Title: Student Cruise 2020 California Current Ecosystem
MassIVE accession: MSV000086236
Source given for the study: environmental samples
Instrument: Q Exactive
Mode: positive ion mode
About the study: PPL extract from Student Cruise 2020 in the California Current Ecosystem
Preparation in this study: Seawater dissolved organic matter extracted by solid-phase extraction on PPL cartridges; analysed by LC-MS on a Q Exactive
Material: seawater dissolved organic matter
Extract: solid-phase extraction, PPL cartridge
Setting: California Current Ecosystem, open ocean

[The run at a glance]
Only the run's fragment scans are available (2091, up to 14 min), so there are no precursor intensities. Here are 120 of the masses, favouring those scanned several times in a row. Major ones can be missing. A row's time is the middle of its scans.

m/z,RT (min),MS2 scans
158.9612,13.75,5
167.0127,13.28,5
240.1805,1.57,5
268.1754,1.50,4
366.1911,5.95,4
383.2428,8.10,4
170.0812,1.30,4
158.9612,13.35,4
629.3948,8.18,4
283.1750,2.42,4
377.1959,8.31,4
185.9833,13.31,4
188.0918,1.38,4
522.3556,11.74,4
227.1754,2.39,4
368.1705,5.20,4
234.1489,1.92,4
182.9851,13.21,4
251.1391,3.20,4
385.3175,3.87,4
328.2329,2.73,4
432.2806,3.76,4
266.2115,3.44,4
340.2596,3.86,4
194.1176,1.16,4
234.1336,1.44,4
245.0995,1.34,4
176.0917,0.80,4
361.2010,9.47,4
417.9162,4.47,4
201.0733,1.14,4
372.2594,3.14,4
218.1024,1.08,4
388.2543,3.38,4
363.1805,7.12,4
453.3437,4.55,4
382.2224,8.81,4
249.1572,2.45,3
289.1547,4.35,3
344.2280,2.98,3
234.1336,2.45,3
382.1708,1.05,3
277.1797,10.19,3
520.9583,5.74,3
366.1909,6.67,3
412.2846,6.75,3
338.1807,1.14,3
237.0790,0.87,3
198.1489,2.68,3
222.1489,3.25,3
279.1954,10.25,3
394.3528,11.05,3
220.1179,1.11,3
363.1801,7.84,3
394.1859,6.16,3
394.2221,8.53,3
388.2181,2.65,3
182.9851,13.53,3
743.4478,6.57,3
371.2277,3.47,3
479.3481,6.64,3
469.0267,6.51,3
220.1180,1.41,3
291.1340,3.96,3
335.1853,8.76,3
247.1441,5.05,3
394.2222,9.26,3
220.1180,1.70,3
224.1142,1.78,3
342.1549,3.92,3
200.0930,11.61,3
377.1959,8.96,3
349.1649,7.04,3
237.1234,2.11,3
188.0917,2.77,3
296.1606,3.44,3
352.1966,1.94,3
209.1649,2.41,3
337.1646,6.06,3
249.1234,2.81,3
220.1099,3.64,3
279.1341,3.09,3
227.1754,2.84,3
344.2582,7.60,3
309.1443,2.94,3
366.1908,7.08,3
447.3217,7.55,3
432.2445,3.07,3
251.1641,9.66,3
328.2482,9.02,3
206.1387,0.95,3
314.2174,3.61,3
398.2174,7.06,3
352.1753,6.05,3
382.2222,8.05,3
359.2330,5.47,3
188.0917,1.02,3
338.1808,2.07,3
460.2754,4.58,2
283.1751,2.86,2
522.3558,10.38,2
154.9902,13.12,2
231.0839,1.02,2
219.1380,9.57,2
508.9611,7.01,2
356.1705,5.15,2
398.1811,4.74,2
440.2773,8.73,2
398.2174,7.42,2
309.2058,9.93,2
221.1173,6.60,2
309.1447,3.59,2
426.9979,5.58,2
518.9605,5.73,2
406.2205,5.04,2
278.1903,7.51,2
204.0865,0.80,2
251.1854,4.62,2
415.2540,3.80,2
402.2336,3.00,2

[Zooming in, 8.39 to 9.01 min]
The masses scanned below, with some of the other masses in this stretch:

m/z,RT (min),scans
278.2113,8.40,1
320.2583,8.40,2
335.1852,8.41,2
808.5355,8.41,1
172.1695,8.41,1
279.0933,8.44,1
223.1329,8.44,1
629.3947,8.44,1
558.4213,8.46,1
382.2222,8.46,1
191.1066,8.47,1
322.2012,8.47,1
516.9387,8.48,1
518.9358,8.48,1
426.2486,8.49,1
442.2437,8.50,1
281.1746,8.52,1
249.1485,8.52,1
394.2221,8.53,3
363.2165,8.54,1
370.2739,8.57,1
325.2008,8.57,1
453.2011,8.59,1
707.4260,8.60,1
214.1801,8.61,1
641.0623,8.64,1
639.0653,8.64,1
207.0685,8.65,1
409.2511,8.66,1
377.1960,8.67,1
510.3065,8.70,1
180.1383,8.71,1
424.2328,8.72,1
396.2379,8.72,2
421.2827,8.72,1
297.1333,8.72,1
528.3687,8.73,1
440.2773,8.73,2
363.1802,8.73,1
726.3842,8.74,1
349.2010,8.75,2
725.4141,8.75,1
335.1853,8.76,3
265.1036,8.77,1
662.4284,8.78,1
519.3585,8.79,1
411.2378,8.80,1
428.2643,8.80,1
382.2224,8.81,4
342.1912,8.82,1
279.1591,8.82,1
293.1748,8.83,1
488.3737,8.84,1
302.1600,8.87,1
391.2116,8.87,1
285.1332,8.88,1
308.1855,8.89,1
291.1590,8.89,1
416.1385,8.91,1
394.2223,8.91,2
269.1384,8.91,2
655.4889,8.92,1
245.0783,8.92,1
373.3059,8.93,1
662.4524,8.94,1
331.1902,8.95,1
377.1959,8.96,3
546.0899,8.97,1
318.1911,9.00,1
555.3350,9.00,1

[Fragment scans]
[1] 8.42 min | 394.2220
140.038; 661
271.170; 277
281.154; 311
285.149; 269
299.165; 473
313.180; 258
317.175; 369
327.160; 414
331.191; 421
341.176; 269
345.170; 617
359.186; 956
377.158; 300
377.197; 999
Ion C21H32NO6+, likely [M+NH4]+ of C21H28O6; structure open. Estimated probability 0.95.
Peak assignments:
  m/z 377.197 C21H29O6+ loss of NH3
  m/z 359.186 C21H27O5+ loss of H2O + NH3
  m/z 345.170 C20H25O5+
  m/z 341.176 C21H25O4+ loss of 2 H2O + NH3
  m/z 331.191 C20H27O4+ loss of CH5NO2
  m/z 327.160 C20H23O4+
  m/z 317.175 C19H25O4+ loss of C2H7NO2
  m/z 313.180 C20H25O3+
  m/z 299.165 C19H23O3+
  m/z 285.149 C18H21O3+
  m/z 281.154 C19H21O2+
  m/z 271.170 C18H23O2+ loss of C3H9NO4

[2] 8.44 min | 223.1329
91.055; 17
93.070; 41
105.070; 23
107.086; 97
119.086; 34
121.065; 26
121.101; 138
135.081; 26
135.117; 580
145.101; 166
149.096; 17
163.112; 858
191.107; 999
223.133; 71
Ion C13H19O3+, likely [M+H]+ of C13H18O3; structure open. Estimated probability 0.93.
Peak assignments:
  m/z 223.133 precursor
  m/z 191.107 C12H15O2+ loss of CH4O
  m/z 163.112 C11H15O+ loss of C2H4O2
  m/z 145.101 C11H13+ loss of C2H6O3
  m/z 135.117 C10H15+ loss of C3H4O3
  m/z 121.101 C9H13+ loss of C4H6O3
  m/z 107.086 C8H11+ loss of C5H8O3
  m/z 93.070 C7H9+ loss of C6H10O3

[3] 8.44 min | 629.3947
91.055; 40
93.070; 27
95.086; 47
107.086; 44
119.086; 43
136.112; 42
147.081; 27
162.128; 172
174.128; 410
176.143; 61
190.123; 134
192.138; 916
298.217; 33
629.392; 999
Small ions: 174.128 C12H16N+, 162.128 C11H16N+, 95.086 C7H11+. Tentative formulas, best first: C39H53N2O5+, score 0.30.

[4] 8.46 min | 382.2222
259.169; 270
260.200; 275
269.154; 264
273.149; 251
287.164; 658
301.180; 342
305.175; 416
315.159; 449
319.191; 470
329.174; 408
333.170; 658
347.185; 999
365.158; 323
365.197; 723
Ion C20H32NO6+, likely [M+NH4]+ of C20H28O6; structure open. Estimated probability 0.98.
Peak assignments:
  m/z 365.197 C20H29O6+ loss of NH3
  m/z 347.185 C20H27O5+ loss of H2O + NH3
  m/z 333.170 C19H25O5+
  m/z 319.191 C19H27O4+ loss of CH5NO2
  m/z 315.159 C19H23O4+
  m/z 305.175 C18H25O4+ loss of C2H7NO2
  m/z 301.180 C19H25O3+
  m/z 287.164 C18H23O3+
  m/z 273.149 C17H21O3+
  m/z 269.154 C18H21O2+
  m/z 259.169 C17H23O2+ loss of C3H9NO4

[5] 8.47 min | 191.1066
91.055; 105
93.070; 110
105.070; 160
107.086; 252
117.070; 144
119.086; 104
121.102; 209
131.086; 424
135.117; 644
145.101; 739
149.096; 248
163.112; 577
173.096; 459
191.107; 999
Composition C12H15O2+; not identified further. Estimated probability 1.00.
Peak assignments:
  m/z 191.107 precursor
  m/z 173.096 C12H13O+ loss of H2O
  m/z 163.112 C11H15O+ loss of CO
  m/z 149.096 C10H13O+ loss of C2H2O
  m/z 145.101 C11H13+ loss of CH2O2
  m/z 135.117 C10H15+ loss of C2O2
  m/z 131.086 C10H11+ loss of C2H4O2
  m/z 121.102 C9H13+ loss of C3H2O2
  m/z 119.086 C9H11+ loss of C3H4O2
  m/z 117.070 C9H9+ loss of C3H6O2
  m/z 107.086 C8H11+ loss of C4H4O2
  m/z 105.070 C8H9+ loss of C4H6O2
  m/z 93.070 C7H9+ loss of C5H6O2
  m/z 91.055 C7H7+ loss of C5H8O2

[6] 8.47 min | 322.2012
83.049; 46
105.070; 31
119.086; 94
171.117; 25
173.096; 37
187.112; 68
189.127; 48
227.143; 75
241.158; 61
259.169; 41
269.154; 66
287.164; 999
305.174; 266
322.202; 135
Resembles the [M+NH4]+ spectrum of Psilostachyin B (C=C1C(=O)OC2C1CCC(C)=C1CCC(=O)OC12C, m/z 280.1543); the precursor differs by +C3H6. Likely C18H24O4, observed as [M+NH4]+. The scaffold is a hypothesis.
Peak assignments:
  m/z 322.202 precursor
  m/z 287.164 C18H23O3+ loss of H2O + NH3
  m/z 269.154 C18H21O2+ loss of 2 H2O + NH3
  m/z 259.169 C17H23O2+ loss of CH5NO2
  m/z 227.143 C16H19O+
  m/z 189.127 C13H17O+ loss of C5H11NO3
  m/z 187.112 C13H15O+ loss of C5H13NO3
  m/z 171.117 C13H15+ loss of C5H13NO4
  m/z 119.086 C9H11+
  m/z 105.070 C8H9+

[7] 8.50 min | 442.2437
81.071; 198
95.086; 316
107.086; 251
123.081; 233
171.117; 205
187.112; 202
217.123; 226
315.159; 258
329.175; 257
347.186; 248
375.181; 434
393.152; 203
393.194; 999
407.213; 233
Ion C22H36NO8+, likely [M+NH4]+ of C22H32O8; structure open. Estimated probability 0.97.
Peak assignments:
  m/z 393.194 C21H29O7+
  m/z 375.181 C21H27O6+
  m/z 347.186 C20H27O5+
  m/z 329.175 C20H25O4+
  m/z 315.159 C19H23O4+
  m/z 217.123 C14H17O2+
  m/z 187.112 C13H15O+
  m/z 171.117 C13H15+
  m/z 123.081 C8H11O+
  m/z 107.086 C8H11+
  m/z 95.086 C7H11+
  m/z 81.071 C6H9+

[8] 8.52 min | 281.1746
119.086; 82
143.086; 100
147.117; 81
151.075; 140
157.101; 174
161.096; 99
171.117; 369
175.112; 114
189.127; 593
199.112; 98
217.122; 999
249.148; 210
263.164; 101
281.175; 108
Ion C16H25O4+, likely [M+H]+ of C16H24O4; structure open. Estimated probability 0.97.
Peak assignments:
  m/z 281.175 precursor
  m/z 263.164 C16H23O3+ loss of H2O
  m/z 249.148 C15H21O3+ loss of CH4O
  m/z 217.122 C14H17O2+
  m/z 199.112 C14H15O+
  m/z 189.127 C13H17O+ loss of C3H8O3
  m/z 175.112 C12H15O+ loss of C4H10O3
  m/z 171.117 C13H15+
  m/z 161.096 C11H13O+ loss of C5H12O3
  m/z 151.075 C9H11O2+ loss of C7H14O2
  m/z 147.117 C11H15+ loss of C5H10O4
  m/z 143.086 C11H11+
  m/z 119.086 C9H11+ loss of C7H14O4

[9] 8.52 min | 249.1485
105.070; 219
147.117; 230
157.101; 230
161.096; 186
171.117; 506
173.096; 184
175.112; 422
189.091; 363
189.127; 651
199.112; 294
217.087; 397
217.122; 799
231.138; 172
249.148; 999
Composition C15H21O3+; not identified further. Estimated probability 1.00.
Peak assignments:
  m/z 249.148 precursor
  m/z 217.122 C14H17O2+ loss of CH4O
  m/z 199.112 C14H15O+
  m/z 189.127 C13H17O+ loss of C2H4O2
  m/z 189.091 C12H13O2+ loss of C3H8O
  m/z 175.112 C12H15O+ loss of C3H6O2
  m/z 173.096 C12H13O+ loss of C3H8O2
  m/z 171.117 C13H15+ loss of C2H6O3
  m/z 161.096 C11H13O+ loss of C4H8O2
  m/z 157.101 C12H13+ loss of C3H8O3
  m/z 147.117 C11H15+ loss of C4H6O3
  m/z 105.070 C8H9+ loss of C7H12O3

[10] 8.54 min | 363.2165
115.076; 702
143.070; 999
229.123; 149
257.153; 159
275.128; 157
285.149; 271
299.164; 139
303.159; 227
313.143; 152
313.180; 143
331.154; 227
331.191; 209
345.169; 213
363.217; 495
Composition C21H31O5+; not identified further. Estimated probability 1.00.
Peak assignments:
  m/z 363.217 precursor
  m/z 331.191 C20H27O4+ loss of CH4O
  m/z 313.180 C20H25O3+
  m/z 303.159 C18H23O4+ loss of C3H8O
  m/z 285.149 C18H21O3+
  m/z 275.128 C16H19O4+ loss of C5H12O
  m/z 257.153 C17H21O2+ loss of C4H10O3
  m/z 229.123 C15H17O2+ loss of C6H14O3
  m/z 143.070 C7H11O3+
  m/z 115.076 C6H11O2+

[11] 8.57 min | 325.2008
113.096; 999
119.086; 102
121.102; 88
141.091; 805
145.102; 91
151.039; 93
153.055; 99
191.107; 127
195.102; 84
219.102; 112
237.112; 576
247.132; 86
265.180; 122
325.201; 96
Composition C18H29O5+; not identified further. Estimated probability 0.91.
Peak assignments:
  m/z 325.201 precursor
  m/z 265.180 C16H25O3+ loss of C2H4O2
  m/z 237.112 C13H17O4+ loss of C5H12O
  m/z 195.102 C11H15O3+ loss of C7H14O2
  m/z 191.107 C12H15O2+ loss of C6H14O3
  m/z 153.055 C8H9O3+ loss of C10H20O2
  m/z 151.039 C8H7O3+ loss of C10H22O2
  m/z 145.102 C11H13+ loss of C7H16O5
  m/z 141.091 C8H13O2+ loss of C10H16O3
  m/z 121.102 C9H13+
  m/z 119.086 C9H11+
  m/z 113.096 C7H13O+

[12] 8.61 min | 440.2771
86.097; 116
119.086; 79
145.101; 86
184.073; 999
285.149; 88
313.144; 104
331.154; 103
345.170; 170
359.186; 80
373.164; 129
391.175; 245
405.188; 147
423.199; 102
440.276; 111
Ion C20H43NO7P+, likely [M+H]+ of C20H42NO7P; structure open. Estimated probability 0.93. Likely class: Glycerophospholipids.
Peak assignments:
  m/z 440.276 precursor
  m/z 184.073 C5H15NO4P+
  m/z 145.101 C11H13+
  m/z 119.086 C9H11+
  m/z 86.097 C5H12N+

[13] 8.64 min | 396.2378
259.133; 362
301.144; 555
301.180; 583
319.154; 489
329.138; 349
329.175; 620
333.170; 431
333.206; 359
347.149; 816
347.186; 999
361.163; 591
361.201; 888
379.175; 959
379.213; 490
Ion C21H34NO6+, likely [M+NH4]+ of C21H30O6; structure open. Estimated probability 0.95.
Peak assignments:
  m/z 379.213 C21H31O6+ loss of NH3
  m/z 361.201 C21H29O5+ loss of H2O + NH3
  m/z 347.186 C20H27O5+
  m/z 333.206 C20H29O4+ loss of CH5NO2
  m/z 333.170 C19H25O5+
  m/z 329.175 C20H25O4+
  m/z 319.154 C18H23O5+
  m/z 301.180 C19H25O3+
  m/z 301.144 C18H21O4+

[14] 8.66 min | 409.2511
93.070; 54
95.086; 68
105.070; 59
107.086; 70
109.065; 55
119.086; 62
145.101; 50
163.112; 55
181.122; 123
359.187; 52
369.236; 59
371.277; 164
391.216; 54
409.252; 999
Small ions: 119.086 C9H11+, 109.065 C7H9O+, 107.086 C8H11+, 105.070 C8H9+, 95.086 C7H11+, 93.070 C7H9+.

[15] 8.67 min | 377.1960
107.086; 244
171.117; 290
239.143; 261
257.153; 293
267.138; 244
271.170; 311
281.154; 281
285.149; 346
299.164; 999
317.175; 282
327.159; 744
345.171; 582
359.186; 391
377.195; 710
Ion C21H29O6+, likely [M+H]+ of C21H28O6; structure open. Estimated probability 0.88. Likely class: Prenol lipids.
Peak assignments:
  m/z 377.195 precursor
  m/z 359.186 C21H27O5+ loss of H2O
  m/z 345.171 C20H25O5+ loss of CH4O
  m/z 317.175 C19H25O4+ loss of C2H4O2
  m/z 285.149 C18H21O3+ loss of C3H8O3
  m/z 281.154 C19H21O2+
  m/z 271.170 C18H23O2+ loss of C3H6O4
  m/z 267.138 C18H19O2+
  m/z 171.117 C13H15+
  m/z 107.086 C8H11+

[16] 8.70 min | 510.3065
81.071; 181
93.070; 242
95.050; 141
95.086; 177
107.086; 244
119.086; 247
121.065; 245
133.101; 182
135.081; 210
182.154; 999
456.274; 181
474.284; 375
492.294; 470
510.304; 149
Composition C27H44NO8+; not identified further. Estimated probability 1.00.
Peak assignments:
  m/z 510.304 precursor
  m/z 456.274 C24H40O8+•
  m/z 182.154 C11H20NO+
  m/z 135.081 C9H11O+
  m/z 121.065 C8H9O+
  m/z 119.086 C9H11+
  m/z 107.086 C8H11+
  m/z 95.086 C7H11+
  m/z 95.050 C6H7O+
  m/z 93.070 C7H9+
  m/z 81.071 C6H9+

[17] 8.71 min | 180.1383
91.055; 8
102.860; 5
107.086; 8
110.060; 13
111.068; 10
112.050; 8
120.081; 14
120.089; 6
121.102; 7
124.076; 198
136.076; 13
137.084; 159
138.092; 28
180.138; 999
Composition C11H18NO+; not identified further. Estimated probability 1.00.
Peak assignments:
  m/z 180.138 precursor
  m/z 138.092 C8H12NO+ loss of C3H6
  m/z 137.084 C8H11NO+•
  m/z 136.076 C8H10NO+ loss of C3H8
  m/z 124.076 C7H10NO+ loss of C4H8
  m/z 120.081 C8H10N+ loss of C3H8O
  m/z 110.060 C6H8NO+ loss of C5H10
  m/z 107.086 C8H11+ loss of C3H7NO

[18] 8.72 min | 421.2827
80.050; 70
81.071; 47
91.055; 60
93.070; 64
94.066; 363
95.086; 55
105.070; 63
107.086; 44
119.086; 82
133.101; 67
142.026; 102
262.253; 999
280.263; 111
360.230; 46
Ion C20H42N2O5P+, likely [M+H]+ of C20H41N2O5P; structure open. Estimated probability 0.97. Likely class: Organic phosphoric acids and derivatives.
Peak assignments:
  m/z 360.230 C18H35NO4P+ loss of C2H7NO
  m/z 262.253 C18H32N+
  m/z 142.026 C2H9NO4P+
  m/z 119.086 C9H11+
  m/z 107.086 C8H11+
  m/z 105.070 C8H9+
  m/z 95.086 C7H11+
  m/z 94.066 C6H8N+
  m/z 93.070 C7H9+
  m/z 91.055 C7H7+
  m/z 81.071 C6H9+
  m/z 80.050 C5H6N+
Chance of each structure for C20H41N2O5P [M+H]+:
  0.16 CCCCCCCCCC=CCCC=CC(O)C(N)COP(=O)(O)OCCN (in silico)
  0.84 something else

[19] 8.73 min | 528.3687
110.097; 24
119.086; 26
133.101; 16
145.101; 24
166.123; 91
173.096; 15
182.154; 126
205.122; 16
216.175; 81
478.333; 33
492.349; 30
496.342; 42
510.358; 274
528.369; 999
Composition C32H50NO5+; not identified further. Estimated probability 1.00.
Peak assignments:
  m/z 528.369 precursor
  m/z 510.358 C32H48NO4+ loss of H2O
  m/z 496.342 C31H46NO4+ loss of CH4O
  m/z 492.349 C32H46NO3+ loss of 2 H2O
  m/z 478.333 C31H44NO3+
  m/z 216.175 C15H22N+
  m/z 205.122 C13H17O2+
  m/z 182.154 C11H20NO+
  m/z 173.096 C12H13O+
  m/z 166.123 C10H16NO+
  m/z 145.101 C11H13+
  m/z 119.086 C9H11+
  m/z 110.097 C7H12N+

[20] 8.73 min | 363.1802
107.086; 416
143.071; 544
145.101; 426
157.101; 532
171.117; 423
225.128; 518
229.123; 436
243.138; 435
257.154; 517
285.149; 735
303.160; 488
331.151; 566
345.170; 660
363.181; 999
Composition C20H27O6+; not identified further. Estimated probability 1.00.
Peak assignments:
  m/z 363.181 precursor
  m/z 345.170 C20H25O5+ loss of H2O
  m/z 303.160 C18H23O4+ loss of C2H4O2
  m/z 285.149 C18H21O3+ loss of C2H6O3
  m/z 257.154 C17H21O2+ loss of C3H6O4
  m/z 243.138 C16H19O2+ loss of C4H8O4
  m/z 229.123 C15H17O2+ loss of C5H10O4
  m/z 225.128 C16H17O+ loss of C4H10O5
  m/z 171.117 C13H15+ loss of C7H12O6
  m/z 157.101 C12H13+
  m/z 145.101 C11H13+
  m/z 143.071 C7H11O3+
  m/z 107.086 C8H11+

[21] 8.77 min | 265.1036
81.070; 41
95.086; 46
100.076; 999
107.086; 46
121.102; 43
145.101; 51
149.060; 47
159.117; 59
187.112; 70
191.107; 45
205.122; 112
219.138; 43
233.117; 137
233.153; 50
Small ions: 100.076 C5H10NO+.

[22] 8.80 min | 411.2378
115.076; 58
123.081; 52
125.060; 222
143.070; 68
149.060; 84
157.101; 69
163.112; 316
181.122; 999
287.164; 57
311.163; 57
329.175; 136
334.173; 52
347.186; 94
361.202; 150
Ion C22H35O7+, likely [M+H]+ of C22H34O7; structure open. Estimated probability 0.91.
Peak assignments:
  m/z 361.202 C21H29O5+
  m/z 347.186 C20H27O5+
  m/z 329.175 C20H25O4+
  m/z 181.122 C11H17O2+
  m/z 163.112 C11H15O+
  m/z 157.101 C12H13+
  m/z 149.060 C9H9O2+
  m/z 143.070 C7H11O3+
  m/z 125.060 C7H9O2+
  m/z 123.081 C8H11O+
  m/z 115.076 C6H11O2+

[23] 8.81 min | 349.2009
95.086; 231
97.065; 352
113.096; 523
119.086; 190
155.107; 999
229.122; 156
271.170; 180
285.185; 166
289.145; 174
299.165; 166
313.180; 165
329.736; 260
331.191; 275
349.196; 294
Composition C20H29O5+; not identified further. Estimated probability 1.00.
Peak assignments:
  m/z 331.191 C20H27O4+ loss of H2O
  m/z 313.180 C20H25O3+ loss of 2 H2O
  m/z 299.165 C19H23O3+
  m/z 289.145 C17H21O4+ loss of C3H8O
  m/z 285.185 C19H25O2+ loss of CH2O2 + H2O
  m/z 271.170 C18H23O2+ loss of C2H6O3
  m/z 229.122 C15H17O2+ loss of C5H12O3
  m/z 155.107 C9H15O2+ loss of C11H14O3
  m/z 119.086 C9H11+
  m/z 113.096 C7H13O+
  m/z 97.065 C6H9O+
  m/z 95.086 C7H11+

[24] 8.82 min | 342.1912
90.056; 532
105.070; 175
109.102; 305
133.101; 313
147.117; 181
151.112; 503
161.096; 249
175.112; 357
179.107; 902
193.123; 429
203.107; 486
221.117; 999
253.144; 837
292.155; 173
Composition C17H28NO6+; not identified further. Estimated probability 0.97.
Peak assignments:
  m/z 292.155 C16H22NO4+
  m/z 253.144 C14H21O4+ loss of C3H7NO2
  m/z 221.117 C13H17O3+ loss of C4H11NO3
  m/z 193.123 C12H17O2+ loss of C5H11NO4
  m/z 179.107 C11H15O2+ loss of C6H13NO4
  m/z 175.112 C12H15O+ loss of C5H13NO5
  m/z 161.096 C11H13O+ loss of C6H15NO5
  m/z 151.112 C10H15O+ loss of C7H13NO5
  m/z 147.117 C11H15+ loss of C6H13NO6
  m/z 109.102 C8H13+
  m/z 105.070 C8H9+
  m/z 90.056 C3H8NO2+

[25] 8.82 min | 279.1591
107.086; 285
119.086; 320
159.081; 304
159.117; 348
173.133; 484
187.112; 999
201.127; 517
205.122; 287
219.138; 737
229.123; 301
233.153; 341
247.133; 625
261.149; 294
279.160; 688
Composition C16H23O4+; not identified further. Estimated probability 1.00.
Peak assignments:
  m/z 279.160 precursor
  m/z 261.149 C16H21O3+ loss of H2O
  m/z 247.133 C15H19O3+ loss of CH4O
  m/z 233.153 C15H21O2+ loss of CH2O2
  m/z 229.123 C15H17O2+
  m/z 219.138 C14H19O2+ loss of C2H4O2
  m/z 205.122 C13H17O2+ loss of C3H6O2
  m/z 201.127 C14H17O+ loss of C2H6O3
  m/z 187.112 C13H15O+ loss of C3H8O3
  m/z 173.133 C13H17+ loss of C3H6O4
  m/z 159.117 C12H15+ loss of C4H8O4
  m/z 159.081 C11H11O+ loss of C5H12O3
  m/z 119.086 C9H11+ loss of C7H12O4
  m/z 107.086 C8H11+ loss of C8H12O4

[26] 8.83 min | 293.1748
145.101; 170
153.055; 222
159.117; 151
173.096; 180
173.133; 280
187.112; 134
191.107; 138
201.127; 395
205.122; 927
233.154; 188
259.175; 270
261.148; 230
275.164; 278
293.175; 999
Composition C17H25O4+; not identified further. Estimated probability 1.00.
Peak assignments:
  m/z 293.175 precursor
  m/z 233.154 C15H21O2+ loss of C2H4O2
  m/z 205.122 C13H17O2+ loss of C4H8O2
  m/z 201.127 C14H17O+ loss of C3H8O3
  m/z 191.107 C12H15O2+ loss of C5H10O2
  m/z 187.112 C13H15O+ loss of C4H10O3
  m/z 173.133 C13H17+ loss of C4H8O4
  m/z 173.096 C12H13O+ loss of C5H12O3
  m/z 159.117 C12H15+ loss of C5H10O4
  m/z 153.055 C8H9O3+ loss of C9H16O
  m/z 145.101 C11H13+ loss of C6H12O4

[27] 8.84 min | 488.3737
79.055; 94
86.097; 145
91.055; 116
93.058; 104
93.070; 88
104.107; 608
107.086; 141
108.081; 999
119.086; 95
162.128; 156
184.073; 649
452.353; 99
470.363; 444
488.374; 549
Precursor ion composition C30H50NO4+; no structure assigned.
Peak assignments:
  m/z 488.374 precursor
  m/z 470.363 C30H48NO3+ loss of H2O
  m/z 452.353 C30H46NO2+ loss of 2 H2O
  m/z 162.128 C11H16N+
  m/z 119.086 C9H11+
  m/z 108.081 C7H10N+
  m/z 107.086 C8H11+
  m/z 104.107 C5H14NO+
  m/z 93.070 C7H9+
  m/z 93.058 C6H7N+•
  m/z 91.055 C7H7+
  m/z 86.097 C5H12N+
  m/z 79.055 C6H7+

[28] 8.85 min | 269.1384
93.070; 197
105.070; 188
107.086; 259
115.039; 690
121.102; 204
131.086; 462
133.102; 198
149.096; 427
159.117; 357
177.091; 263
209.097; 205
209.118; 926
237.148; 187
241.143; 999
Composition C14H21O5+; not identified further. Estimated probability 0.99.
Peak assignments:
  m/z 209.118 C12H17O3+ loss of C2H4O2
  m/z 177.091 C11H13O2+ loss of C3H8O3
  m/z 159.117 C12H15+ loss of C2H6O5
  m/z 149.096 C10H13O+ loss of C4H8O4
  m/z 131.086 C10H11+ loss of C4H10O5
  m/z 121.102 C9H13+ loss of C5H8O5
  m/z 115.039 C5H7O3+ loss of C9H14O2
  m/z 107.086 C8H11+ loss of C6H10O5
  m/z 105.070 C8H9+ loss of C6H12O5
  m/z 93.070 C7H9+ loss of C7H12O5

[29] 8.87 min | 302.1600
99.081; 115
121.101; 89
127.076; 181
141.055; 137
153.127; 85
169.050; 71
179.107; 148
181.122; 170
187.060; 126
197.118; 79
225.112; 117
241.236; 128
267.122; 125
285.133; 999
Ion C14H24NO6+, likely [M+NH4]+ of C14H20O6; structure open. Estimated probability 0.99.
Peak assignments:
  m/z 285.133 C14H21O6+ loss of NH3
  m/z 225.112 C12H17O4+ loss of C2H7NO2
  m/z 197.118 C11H17O3+ loss of C3H7NO3
  m/z 187.060 C8H11O5+ loss of C6H13NO
  m/z 181.122 C11H17O2+ loss of C3H7NO4
  m/z 179.107 C11H15O2+ loss of C3H9NO4
  m/z 169.050 C8H9O4+ loss of C6H15NO2
  m/z 153.127 C10H17O+ loss of C4H7NO5
  m/z 141.055 C7H9O3+ loss of C7H15NO3
  m/z 127.076 C7H11O2+ loss of C7H13NO4
  m/z 121.101 C9H13+ loss of C5H11NO6
  m/z 99.081 C6H11O+

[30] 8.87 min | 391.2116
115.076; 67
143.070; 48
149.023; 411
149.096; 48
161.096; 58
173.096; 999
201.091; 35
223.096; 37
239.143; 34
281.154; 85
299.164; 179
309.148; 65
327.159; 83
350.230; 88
Composition C22H31O6+; not identified further. Estimated probability 0.99.
Peak assignments:
  m/z 327.159 C20H23O4+
  m/z 309.148 C20H21O3+
  m/z 299.164 C19H23O3+ loss of C3H8O3
  m/z 281.154 C19H21O2+
  m/z 173.096 C12H13O+
  m/z 161.096 C11H13O+
  m/z 149.096 C10H13O+
  m/z 149.023 C8H5O3+
  m/z 143.070 C7H11O3+
  m/z 115.076 C6H11O2+

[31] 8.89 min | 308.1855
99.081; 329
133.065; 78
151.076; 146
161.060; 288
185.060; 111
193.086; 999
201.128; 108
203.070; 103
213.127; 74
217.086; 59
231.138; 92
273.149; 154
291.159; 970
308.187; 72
Ion C17H26NO4+, likely [M+NH4]+ of C17H22O4; structure open. Estimated probability 0.99.
Peak assignments:
  m/z 308.187 precursor
  m/z 291.159 C17H23O4+ loss of NH3
  m/z 273.149 C17H21O3+ loss of H2O + NH3
  m/z 231.138 C15H19O2+ loss of C2H7NO2
  m/z 213.127 C15H17O+
  m/z 201.128 C14H17O+ loss of C3H9NO3
  m/z 193.086 C11H13O3+ loss of C6H13NO
  m/z 161.060 C10H9O2+ loss of C7H17NO2
  m/z 151.076 C9H11O2+ loss of C8H15NO2
  m/z 133.065 C9H9O+ loss of C8H17NO3
  m/z 99.081 C6H11O+

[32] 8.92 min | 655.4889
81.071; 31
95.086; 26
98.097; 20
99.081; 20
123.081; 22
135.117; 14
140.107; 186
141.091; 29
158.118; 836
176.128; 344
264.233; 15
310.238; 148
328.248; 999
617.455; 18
Composition C36H67N2O8+; not identified further. Estimated probability 0.99.
Peak assignments:
  m/z 328.248 C18H34NO4+
  m/z 310.238 C18H32NO3+
  m/z 176.128 C8H18NO3+
  m/z 158.118 C8H16NO2+
  m/z 140.107 C8H14NO+

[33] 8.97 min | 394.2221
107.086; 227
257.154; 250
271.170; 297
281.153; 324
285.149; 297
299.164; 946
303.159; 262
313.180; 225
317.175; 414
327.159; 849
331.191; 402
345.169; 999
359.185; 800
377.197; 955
Ion C21H32NO6+, likely [M+NH4]+ of C21H28O6; structure open. Estimated probability 0.97.
Peak assignments:
  m/z 377.197 C21H29O6+ loss of NH3
  m/z 331.191 C20H27O4+ loss of CH5NO2
  m/z 327.159 C20H23O4+
  m/z 317.175 C19H25O4+ loss of C2H7NO2
  m/z 313.180 C20H25O3+
  m/z 303.159 C18H23O4+ loss of C3H9NO2
  m/z 299.164 C19H23O3+
  m/z 285.149 C18H21O3+
  m/z 271.170 C18H23O2+ loss of C3H9NO4
  m/z 257.154 C17H21O2+ loss of C4H11NO4
  m/z 107.086 C8H11+

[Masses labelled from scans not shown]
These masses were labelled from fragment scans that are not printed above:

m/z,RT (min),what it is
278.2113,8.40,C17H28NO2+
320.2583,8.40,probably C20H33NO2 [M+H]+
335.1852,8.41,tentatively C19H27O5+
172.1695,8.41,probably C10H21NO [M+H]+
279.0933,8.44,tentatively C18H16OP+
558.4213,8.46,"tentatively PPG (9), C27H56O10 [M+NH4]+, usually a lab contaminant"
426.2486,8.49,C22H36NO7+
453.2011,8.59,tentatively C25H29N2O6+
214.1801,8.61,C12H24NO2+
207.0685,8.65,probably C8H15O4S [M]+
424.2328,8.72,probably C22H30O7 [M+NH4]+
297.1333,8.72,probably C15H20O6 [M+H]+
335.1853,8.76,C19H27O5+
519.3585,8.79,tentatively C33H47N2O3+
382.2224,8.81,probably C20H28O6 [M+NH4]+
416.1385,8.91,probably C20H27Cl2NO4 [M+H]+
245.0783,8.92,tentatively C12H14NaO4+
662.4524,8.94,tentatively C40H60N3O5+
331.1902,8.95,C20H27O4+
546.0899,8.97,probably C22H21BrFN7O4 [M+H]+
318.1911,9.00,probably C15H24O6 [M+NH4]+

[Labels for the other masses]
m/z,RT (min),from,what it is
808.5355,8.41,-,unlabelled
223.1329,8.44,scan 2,probably C13H18O3 [M+H]+
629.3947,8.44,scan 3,unlabelled
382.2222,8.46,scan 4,probably C20H28O6 [M+NH4]+
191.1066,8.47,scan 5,C12H15O2+
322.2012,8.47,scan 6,probably C18H24O4 [M+NH4]+
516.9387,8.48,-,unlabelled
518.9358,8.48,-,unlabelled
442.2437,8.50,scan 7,probably C22H32O8 [M+NH4]+
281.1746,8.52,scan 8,probably C16H24O4 [M+H]+
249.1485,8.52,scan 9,C15H21O3+
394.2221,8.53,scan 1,probably C21H28O6 [M+NH4]+
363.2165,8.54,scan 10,C21H31O5+
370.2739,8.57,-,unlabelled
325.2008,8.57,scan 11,C18H29O5+
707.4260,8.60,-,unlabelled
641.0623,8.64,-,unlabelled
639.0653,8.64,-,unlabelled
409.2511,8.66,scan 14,unlabelled
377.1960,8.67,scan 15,probably C21H28O6 [M+H]+
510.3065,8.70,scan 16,C27H44NO8+
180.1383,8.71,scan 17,C11H18NO+
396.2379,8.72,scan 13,probably C21H30O6 [M+NH4]+
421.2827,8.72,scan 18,probably C20H41N2O5P [M+H]+
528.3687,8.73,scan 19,C32H50NO5+
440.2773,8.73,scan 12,probably C20H42NO7P [M+H]+
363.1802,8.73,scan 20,C20H27O6+
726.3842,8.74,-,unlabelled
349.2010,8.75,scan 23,C20H29O5+
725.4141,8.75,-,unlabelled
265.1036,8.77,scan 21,unlabelled
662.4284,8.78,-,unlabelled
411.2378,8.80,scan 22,probably C22H34O7 [M+H]+
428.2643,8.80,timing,probably [M+NH4]+ of the molecule that gives 411.2378 (C22H34O7)
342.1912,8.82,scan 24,C17H28NO6+
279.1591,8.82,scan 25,C16H23O4+
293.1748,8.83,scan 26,C17H25O4+
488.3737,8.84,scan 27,C30H50NO4+
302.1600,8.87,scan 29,probably C14H20O6 [M+NH4]+
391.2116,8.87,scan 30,C22H31O6+
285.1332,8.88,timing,probably [M+H]+ of the molecule that gives 302.1600 (C14H20O6)
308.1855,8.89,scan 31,probably C17H22O4 [M+NH4]+
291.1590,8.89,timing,probably [M+H]+ of the molecule that gives 308.1855 (C17H22O4)
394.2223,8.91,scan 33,probably C21H28O6 [M+NH4]+
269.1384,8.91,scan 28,C14H21O5+
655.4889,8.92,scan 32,C36H67N2O8+
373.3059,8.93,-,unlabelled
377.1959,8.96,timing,probably [M+H]+ of the molecule that gives 394.2223 (C21H28O6)
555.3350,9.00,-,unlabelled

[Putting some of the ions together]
- At 8.80 min, 2 masses probably come from one molecule, C22H34O7: 411.2378 [M+H]+ and 428.2643 [M+NH4]+.
- At 8.87 min, 2 masses probably come from one molecule, C14H20O6: 302.1600 [M+NH4]+ and 285.1332 [M+H]+.
- At 8.89 min, 2 masses probably come from one molecule, C17H22O4: 308.1855 [M+NH4]+ and 291.1590 [M+H]+.
- At 8.91 min, 2 masses probably come from one molecule, C21H28O6: 394.2223 [M+NH4]+ and 377.1959 [M+H]+.